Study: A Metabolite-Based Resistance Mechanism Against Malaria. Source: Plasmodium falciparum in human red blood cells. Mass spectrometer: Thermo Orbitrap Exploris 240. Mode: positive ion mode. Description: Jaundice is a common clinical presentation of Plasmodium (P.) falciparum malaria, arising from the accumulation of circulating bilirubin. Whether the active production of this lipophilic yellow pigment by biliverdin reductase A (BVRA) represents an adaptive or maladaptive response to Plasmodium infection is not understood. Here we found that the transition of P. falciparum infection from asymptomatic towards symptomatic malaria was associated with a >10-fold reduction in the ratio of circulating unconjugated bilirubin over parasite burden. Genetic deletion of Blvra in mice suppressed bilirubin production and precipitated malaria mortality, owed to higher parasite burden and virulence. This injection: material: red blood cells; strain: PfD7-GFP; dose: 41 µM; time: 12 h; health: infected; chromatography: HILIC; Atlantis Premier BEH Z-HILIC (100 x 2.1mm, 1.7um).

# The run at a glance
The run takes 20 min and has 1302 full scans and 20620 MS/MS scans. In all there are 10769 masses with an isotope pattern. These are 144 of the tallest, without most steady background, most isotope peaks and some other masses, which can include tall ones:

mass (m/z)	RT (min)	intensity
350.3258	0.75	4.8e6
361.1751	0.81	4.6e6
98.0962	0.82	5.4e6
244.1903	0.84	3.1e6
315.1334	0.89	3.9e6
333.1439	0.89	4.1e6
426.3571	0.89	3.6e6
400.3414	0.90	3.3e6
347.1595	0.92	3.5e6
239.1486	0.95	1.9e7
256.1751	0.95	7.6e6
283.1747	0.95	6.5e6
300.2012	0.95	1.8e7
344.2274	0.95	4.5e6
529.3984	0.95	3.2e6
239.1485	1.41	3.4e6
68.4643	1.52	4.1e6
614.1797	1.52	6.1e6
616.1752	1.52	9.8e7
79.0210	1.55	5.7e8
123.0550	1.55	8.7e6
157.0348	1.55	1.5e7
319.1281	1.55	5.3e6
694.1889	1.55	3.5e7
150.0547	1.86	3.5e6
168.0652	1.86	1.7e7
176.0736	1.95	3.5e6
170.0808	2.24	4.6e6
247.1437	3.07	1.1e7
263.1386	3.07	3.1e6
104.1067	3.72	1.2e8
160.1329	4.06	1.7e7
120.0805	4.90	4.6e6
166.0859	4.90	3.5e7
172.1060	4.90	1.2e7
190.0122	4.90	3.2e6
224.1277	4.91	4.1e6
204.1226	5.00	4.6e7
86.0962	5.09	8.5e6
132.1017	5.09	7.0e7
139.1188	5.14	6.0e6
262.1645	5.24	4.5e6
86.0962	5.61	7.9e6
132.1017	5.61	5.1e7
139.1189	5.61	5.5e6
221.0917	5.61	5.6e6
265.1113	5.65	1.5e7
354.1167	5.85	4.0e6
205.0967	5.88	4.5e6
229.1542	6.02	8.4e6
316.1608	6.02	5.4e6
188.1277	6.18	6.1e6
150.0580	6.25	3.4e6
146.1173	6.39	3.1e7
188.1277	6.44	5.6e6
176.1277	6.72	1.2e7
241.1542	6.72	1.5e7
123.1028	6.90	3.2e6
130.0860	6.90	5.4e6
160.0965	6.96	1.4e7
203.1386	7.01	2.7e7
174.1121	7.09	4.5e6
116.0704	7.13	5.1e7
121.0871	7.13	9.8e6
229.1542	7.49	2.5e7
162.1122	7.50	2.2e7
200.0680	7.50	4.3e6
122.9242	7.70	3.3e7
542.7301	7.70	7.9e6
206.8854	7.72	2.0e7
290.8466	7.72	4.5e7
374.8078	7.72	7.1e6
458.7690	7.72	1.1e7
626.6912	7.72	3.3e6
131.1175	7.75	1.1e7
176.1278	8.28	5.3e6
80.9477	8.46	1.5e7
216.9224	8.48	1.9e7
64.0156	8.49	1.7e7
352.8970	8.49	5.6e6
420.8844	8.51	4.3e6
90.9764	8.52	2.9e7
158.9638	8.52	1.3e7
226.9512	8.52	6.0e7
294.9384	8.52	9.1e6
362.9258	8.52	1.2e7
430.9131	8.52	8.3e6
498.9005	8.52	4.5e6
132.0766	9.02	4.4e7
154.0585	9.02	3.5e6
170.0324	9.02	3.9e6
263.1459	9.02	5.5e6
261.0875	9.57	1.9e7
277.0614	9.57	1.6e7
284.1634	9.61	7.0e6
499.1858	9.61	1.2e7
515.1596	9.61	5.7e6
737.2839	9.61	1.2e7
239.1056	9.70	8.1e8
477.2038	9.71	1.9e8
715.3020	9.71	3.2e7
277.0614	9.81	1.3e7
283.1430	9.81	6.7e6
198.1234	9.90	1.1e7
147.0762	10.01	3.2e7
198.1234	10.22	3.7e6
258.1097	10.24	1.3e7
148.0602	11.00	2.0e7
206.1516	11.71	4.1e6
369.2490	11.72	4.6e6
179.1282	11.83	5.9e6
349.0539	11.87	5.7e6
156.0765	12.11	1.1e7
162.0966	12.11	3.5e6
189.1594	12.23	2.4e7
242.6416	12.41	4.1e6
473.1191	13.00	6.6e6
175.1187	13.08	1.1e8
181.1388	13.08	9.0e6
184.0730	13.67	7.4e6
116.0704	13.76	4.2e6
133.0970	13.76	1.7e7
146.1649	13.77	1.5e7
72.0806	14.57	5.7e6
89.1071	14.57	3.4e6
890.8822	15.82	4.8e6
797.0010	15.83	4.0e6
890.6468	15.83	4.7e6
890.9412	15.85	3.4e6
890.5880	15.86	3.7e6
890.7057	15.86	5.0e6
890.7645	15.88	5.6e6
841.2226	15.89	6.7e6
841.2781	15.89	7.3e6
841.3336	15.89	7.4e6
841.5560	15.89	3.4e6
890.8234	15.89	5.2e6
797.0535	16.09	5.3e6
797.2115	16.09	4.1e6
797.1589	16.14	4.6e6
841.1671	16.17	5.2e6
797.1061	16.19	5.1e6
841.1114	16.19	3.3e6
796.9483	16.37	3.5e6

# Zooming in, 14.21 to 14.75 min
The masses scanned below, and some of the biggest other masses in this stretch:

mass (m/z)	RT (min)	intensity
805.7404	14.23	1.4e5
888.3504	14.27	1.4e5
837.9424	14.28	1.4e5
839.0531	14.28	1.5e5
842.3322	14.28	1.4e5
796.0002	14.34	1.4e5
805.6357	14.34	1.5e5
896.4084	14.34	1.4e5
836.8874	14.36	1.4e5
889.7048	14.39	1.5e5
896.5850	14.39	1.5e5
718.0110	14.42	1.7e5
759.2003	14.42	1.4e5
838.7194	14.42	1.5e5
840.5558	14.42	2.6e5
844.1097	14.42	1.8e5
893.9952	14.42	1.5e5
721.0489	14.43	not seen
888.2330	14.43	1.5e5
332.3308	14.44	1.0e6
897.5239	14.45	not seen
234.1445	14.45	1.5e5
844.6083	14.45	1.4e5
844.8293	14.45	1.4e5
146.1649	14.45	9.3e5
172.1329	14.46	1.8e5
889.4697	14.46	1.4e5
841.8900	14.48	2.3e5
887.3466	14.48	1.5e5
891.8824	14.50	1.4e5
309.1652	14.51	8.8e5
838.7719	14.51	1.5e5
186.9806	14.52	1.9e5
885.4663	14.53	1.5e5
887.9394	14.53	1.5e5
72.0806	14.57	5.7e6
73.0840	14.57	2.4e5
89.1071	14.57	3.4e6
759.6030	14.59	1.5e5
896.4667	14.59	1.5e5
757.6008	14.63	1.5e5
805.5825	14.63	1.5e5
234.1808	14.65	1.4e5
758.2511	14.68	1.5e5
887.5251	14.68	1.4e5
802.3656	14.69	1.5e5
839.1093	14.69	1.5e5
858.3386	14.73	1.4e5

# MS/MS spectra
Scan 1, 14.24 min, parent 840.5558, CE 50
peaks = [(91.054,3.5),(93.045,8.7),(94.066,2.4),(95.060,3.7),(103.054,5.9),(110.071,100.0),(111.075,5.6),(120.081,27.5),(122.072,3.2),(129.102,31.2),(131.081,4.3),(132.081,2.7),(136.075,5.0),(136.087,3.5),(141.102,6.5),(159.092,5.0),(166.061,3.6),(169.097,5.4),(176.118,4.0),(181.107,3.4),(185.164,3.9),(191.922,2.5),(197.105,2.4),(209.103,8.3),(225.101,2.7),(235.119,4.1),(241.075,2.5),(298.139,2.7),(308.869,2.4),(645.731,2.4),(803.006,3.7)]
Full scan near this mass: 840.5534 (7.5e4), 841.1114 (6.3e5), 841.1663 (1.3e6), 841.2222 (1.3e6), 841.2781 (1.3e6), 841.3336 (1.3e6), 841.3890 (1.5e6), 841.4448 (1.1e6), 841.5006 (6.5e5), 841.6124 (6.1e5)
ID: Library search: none. No formula scored well. Low-mass fragments fit 169.097 C8H13N2O2+, 159.092 C10H11N2+, 141.102 C7H13N2O+, 136.075 C8H10NO+, 129.102 C6H13N2O+, 120.081 C8H10N+, 110.071 C5H8N3+, 103.054 C8H7+, 93.045 C5H5N2+. The spectrum may be mixed.

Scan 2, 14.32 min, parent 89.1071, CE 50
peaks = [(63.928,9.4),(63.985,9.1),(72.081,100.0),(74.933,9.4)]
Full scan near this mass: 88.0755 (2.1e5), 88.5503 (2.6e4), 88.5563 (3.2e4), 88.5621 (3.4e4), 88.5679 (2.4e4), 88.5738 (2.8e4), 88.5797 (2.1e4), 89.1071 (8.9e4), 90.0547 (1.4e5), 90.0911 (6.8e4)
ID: Likely formula C4H12N2 ([M+H]+, ion C4H13N2+). (p = 0.91). Likely class: Organonitrogen compounds.
Assigned peaks: 72.081 C4H10N+ loss of NH3
Candidates for C4H12N2 [M+H]+, with the chance of each: 0.37 Putrescine, NCCCCN | 0.03 1,1-Dimethylethylenediamine, CN(C)CCN | 0.60 other

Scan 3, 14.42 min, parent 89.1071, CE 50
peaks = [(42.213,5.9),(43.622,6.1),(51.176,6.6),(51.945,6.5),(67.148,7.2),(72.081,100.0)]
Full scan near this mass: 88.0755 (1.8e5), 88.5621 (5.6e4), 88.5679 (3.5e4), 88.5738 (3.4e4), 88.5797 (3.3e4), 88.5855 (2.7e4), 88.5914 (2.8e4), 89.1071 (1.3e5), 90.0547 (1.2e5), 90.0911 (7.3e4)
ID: Likely Putrescine, NCCCCN (C4H12N2, [M+H]+). (p = 0.89). Likely class: Organonitrogen compounds. A better scan would help confirm this.
Assigned peaks: 72.081 C4H10N+ loss of NH3
Candidates for C4H12N2 [M+H]+, with the chance of each: 0.89 Putrescine, NCCCCN | 0.11 other

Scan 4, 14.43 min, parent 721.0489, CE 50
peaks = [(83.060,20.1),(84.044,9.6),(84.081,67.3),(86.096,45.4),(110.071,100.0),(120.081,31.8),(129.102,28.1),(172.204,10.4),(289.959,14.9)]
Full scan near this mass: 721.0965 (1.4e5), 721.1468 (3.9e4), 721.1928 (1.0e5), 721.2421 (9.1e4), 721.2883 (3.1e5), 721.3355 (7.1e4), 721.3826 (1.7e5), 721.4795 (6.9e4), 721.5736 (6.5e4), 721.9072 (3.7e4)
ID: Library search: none. No formula scored well. Low-mass fragments fit 129.102 C6H13N2O+, 120.081 C8H10N+, 110.071 C5H8N3+, 86.096 C5H12N+, 84.081 C5H10N+, 84.044 C4H6NO+, 83.060 C4H7N2+.

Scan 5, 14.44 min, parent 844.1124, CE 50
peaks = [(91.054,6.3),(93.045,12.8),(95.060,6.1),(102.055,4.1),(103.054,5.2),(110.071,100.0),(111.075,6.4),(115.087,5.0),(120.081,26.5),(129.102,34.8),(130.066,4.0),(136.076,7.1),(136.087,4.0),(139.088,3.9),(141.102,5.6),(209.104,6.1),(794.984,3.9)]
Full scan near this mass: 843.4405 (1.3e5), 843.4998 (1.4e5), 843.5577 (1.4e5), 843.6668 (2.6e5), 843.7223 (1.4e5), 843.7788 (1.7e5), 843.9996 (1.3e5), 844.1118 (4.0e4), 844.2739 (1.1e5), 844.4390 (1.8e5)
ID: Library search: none. No formula scored well. Low-mass fragments fit 141.102 C7H13N2O+, 136.076 C8H10NO+, 129.102 C6H13N2O+, 120.081 C8H10N+, 115.087 C5H11N2O+, 110.071 C5H8N3+, 103.054 C8H7+, 95.060 C5H7N2+, 93.045 C5H5N2+, 91.054 C7H7+. The spectrum may be mixed.

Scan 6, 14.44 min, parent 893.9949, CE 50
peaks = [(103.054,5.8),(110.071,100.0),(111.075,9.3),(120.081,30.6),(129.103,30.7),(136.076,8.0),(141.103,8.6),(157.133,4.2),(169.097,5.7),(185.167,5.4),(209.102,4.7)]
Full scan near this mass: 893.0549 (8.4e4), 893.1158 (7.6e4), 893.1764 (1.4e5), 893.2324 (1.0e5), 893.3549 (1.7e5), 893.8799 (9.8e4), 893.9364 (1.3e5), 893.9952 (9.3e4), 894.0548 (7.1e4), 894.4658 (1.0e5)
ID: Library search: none. No formula scored well. Low-mass fragments fit 169.097 C8H13N2O2+, 141.103 C7H13N2O+, 136.076 C8H10NO+, 129.103 C6H13N2O+, 120.081 C8H10N+, 110.071 C5H8N3+, 103.054 C8H7+. The spectrum may be mixed.

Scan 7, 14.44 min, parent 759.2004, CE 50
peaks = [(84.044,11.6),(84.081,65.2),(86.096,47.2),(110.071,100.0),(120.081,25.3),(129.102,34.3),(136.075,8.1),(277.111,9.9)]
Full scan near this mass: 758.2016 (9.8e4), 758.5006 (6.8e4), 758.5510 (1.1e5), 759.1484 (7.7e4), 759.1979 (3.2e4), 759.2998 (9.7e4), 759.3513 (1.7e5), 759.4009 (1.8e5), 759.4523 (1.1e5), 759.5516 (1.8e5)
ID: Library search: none. No formula scored well. Low-mass fragments fit 129.102 C6H13N2O+, 120.081 C8H10N+, 110.071 C5H8N3+, 86.096 C5H12N+, 84.081 C5H10N+, 84.044 C4H6NO+. The spectrum may be mixed.

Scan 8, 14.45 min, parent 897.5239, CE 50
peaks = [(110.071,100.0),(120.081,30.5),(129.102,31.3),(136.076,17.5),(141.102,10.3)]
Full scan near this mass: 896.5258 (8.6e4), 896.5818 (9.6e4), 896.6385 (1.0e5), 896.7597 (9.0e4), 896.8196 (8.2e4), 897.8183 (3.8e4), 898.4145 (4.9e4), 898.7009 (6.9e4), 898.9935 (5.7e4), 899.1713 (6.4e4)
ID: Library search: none. No formula scored well. Low-mass fragments fit 141.102 C7H13N2O+, 136.076 C8H10NO+, 129.102 C6H13N2O+, 120.081 C8H10N+, 110.071 C5H8N3+.

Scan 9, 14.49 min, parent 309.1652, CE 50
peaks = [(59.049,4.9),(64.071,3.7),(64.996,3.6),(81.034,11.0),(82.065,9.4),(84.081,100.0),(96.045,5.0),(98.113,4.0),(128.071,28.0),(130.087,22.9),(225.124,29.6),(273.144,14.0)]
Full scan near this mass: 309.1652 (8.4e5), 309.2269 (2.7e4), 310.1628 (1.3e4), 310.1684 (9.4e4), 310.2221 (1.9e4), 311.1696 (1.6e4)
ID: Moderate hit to fructosyl-lysine, NC(CCCCNCC(=O)C(O)C(O)C(O)CO)C(=O)O; C12H24N2O7 as [M+H]+. The formula is firmer than the structure. Class: Organic acids and derivatives / Carboxylic acids and derivatives.
Assigned peaks: 81.034 C5H5O+ | 82.065 C5H8N+ | 84.081 C5H10N+ | 96.045 C5H6NO+ | 128.071 C6H10NO2+ | 130.087 C6H12NO2+ | 225.124 C11H17N2O3+ | 273.144 C12H21N2O5+ loss of 2 H2O

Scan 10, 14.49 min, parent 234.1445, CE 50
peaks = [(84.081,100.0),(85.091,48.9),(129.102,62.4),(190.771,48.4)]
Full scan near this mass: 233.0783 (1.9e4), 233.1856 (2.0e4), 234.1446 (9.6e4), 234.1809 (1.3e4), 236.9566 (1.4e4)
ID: Likely formula C9H19N3O4 ([M+H]+, ion C9H20N3O4+). (p = 0.90). Likely class: Carboxylic acids and derivatives.
Assigned peaks: 84.081 C5H10N+ | 129.102 C6H13N2O+

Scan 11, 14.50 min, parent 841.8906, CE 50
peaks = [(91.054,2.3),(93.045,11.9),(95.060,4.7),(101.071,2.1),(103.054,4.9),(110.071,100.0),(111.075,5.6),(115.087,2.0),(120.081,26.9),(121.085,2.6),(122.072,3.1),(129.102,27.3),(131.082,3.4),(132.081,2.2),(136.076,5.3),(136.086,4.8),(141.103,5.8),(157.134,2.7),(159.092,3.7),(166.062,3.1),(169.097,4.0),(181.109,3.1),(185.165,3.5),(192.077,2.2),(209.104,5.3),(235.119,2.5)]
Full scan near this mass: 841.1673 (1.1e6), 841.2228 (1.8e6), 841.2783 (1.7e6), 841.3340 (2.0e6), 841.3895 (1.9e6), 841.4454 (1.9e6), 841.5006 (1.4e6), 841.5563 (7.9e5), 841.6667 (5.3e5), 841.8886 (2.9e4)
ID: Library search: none. No formula scored well. Low-mass fragments fit 141.103 C7H13N2O+, 129.102 C6H13N2O+, 120.081 C8H10N+, 110.071 C5H8N3+, 93.045 C5H5N2+. The spectrum may be mixed.

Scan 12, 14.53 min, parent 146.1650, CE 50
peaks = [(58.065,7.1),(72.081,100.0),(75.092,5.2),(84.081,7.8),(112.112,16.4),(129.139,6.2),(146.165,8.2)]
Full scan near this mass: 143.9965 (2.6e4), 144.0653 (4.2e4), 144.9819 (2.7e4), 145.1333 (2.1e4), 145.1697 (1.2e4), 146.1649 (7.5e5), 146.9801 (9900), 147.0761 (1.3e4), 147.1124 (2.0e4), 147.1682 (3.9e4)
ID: [M+H]+, C7H19N3, NCCCCNCCCN, spermidine [level 2]. (Organonitrogen compounds).
Assigned peaks: 58.065 C3H8N+ loss of C4H12N2 | 72.081 C4H10N+ loss of C3H10N2 | 75.092 C3H11N2+ loss of C4H9N | 129.139 C7H17N2+ loss of NH3 | 146.165 C7H20N3+ (precursor)

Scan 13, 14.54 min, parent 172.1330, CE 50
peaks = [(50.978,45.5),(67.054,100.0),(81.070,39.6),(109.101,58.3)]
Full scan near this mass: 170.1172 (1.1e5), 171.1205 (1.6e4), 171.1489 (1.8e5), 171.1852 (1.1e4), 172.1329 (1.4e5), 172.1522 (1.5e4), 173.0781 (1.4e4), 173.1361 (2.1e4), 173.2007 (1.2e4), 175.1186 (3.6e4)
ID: The ion is C9H18NO2+. (p = 1.00).
Assigned peaks: 67.054 C5H7+ | 81.070 C6H9+ loss of C3H9NO2 | 109.101 C8H13+ loss of CH5NO2

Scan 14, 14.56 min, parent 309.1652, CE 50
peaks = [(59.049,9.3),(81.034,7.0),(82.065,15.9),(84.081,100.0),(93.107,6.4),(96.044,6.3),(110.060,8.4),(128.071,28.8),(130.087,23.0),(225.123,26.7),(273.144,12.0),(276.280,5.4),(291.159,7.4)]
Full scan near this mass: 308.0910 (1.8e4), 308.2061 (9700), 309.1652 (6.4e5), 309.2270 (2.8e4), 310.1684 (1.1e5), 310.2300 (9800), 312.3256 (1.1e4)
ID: Level 3: C12H24N2O7 | [M+H]+ | fructosyl-lysine or isomer | NC(CCCCNCC(=O)C(O)C(O)C(O)CO)C(=O)O.
Assigned peaks: 81.034 C5H5O+ | 82.065 C5H8N+ | 84.081 C5H10N+ | 96.044 C5H6NO+ | 110.060 C6H8NO+ | 128.071 C6H10NO2+ | 130.087 C6H12NO2+ | 225.123 C11H17N2O3+ | 273.144 C12H21N2O5+ loss of 2 H2O

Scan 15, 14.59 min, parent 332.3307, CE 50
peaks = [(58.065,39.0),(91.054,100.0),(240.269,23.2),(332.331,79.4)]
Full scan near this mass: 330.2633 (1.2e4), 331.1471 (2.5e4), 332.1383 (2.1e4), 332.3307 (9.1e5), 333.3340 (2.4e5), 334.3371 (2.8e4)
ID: [M]+ of C23H42N: Benzyl-dimethyl-tetradecylammonium, CCCCCCCCCCCCCC[N+](C)(C)Cc1ccccc1, or an isomer much like it. (p = 0.96). Likely class: Benzene and substituted derivatives.
Assigned peaks: 58.065 C3H8N+ | 91.054 C7H7+ | 240.269 C16H34N+ loss of C7H8 | 332.331 C23H42N+ (precursor)

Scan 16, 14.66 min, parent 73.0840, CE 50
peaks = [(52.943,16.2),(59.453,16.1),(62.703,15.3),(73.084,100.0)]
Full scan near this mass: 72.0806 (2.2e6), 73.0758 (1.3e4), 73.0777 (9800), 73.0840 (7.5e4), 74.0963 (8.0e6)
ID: The ion is C4H10N+. What was isolated is the M+1 isotope of that ion.

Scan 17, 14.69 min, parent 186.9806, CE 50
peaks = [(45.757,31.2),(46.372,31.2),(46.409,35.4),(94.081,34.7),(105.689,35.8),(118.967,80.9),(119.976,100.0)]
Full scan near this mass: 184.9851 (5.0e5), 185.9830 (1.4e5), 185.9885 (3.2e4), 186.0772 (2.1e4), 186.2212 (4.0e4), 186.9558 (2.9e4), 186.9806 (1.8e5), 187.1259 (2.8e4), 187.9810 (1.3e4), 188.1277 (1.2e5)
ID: Likely inorganic or metal-containing ion. (p = 0.80)

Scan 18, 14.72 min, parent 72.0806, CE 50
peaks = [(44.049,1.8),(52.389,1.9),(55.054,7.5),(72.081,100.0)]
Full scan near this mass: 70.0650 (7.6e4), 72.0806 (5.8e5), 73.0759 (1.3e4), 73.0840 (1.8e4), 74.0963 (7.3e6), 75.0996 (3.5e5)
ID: This mass peaks at the same time as that of scan 3, and the two masses fit one molecule, C4H12N2, as [M+H]+ there and [M+H-NH3]+ here. The ion is then C4H10N+.
Assigned peaks: 44.049 C2H6N+ loss of C2H4 | 55.054 C4H7+ loss of NH3 | 72.081 C4H10N+ (precursor)
Candidates, with the chance of each: 0.22 Pyrrolidine, C1CCNC1 as [M+H]+ | 0.03 1-aminobutan-2-ol, CCC(O)CN as [M+H-H2O]+ | 0.75 other

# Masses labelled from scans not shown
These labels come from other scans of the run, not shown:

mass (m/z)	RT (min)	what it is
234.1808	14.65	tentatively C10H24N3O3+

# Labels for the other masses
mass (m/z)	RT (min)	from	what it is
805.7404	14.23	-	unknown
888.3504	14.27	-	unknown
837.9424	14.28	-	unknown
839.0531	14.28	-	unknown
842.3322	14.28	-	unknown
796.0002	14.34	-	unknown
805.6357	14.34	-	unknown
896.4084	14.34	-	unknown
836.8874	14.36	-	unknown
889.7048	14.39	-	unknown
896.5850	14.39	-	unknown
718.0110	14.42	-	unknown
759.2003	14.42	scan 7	unknown
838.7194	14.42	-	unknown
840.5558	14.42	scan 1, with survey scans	probably an isotope peak of 840.2233
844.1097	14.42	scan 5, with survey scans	probably an isotope peak of 843.6110
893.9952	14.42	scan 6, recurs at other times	unknown (perhaps background, or a peak's tail)
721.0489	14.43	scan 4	unknown
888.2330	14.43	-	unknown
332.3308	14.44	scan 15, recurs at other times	Benzyl-dimethyl-tetradecylammonium or an isomer, C23H42N [M]+, usually a lab contaminant (perhaps background, or a peak's tail)
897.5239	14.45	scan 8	unknown
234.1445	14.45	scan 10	probably C9H19N3O4 [M+H]+
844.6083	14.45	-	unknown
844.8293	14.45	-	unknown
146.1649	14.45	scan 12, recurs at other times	putatively spermidine, C7H19N3 [M+H]+ (perhaps background, or a peak's tail)
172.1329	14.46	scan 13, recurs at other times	C9H18NO2+ (perhaps background, or a peak's tail)
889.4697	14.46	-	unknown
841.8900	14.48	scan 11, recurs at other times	unknown (perhaps background, or a peak's tail)
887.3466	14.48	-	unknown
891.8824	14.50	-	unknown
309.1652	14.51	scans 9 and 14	tentatively fructosyl-lysine or an isomer, C12H24N2O7 [M+H]+
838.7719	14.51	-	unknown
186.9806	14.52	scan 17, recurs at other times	probably an inorganic or metal-containing ion (perhaps background, or a peak's tail)
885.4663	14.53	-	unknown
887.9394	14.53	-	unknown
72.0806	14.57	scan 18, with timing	probably [M+H-NH3]+ of the molecule that gives 89.1071 (likely Putrescine)
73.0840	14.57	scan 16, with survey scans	probably an isotope peak of 72.0806
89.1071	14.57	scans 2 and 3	likely Putrescine, C4H12N2 [M+H]+
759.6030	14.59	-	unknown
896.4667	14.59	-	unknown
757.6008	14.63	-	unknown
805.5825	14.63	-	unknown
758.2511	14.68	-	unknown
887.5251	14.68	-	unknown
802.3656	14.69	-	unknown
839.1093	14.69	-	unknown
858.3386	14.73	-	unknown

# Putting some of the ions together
- At 14.57 min, 2 masses probably come from one molecule, likely Putrescine (C4H12N2): 89.1071 [M+H]+ and 72.0806 [M+H-NH3]+.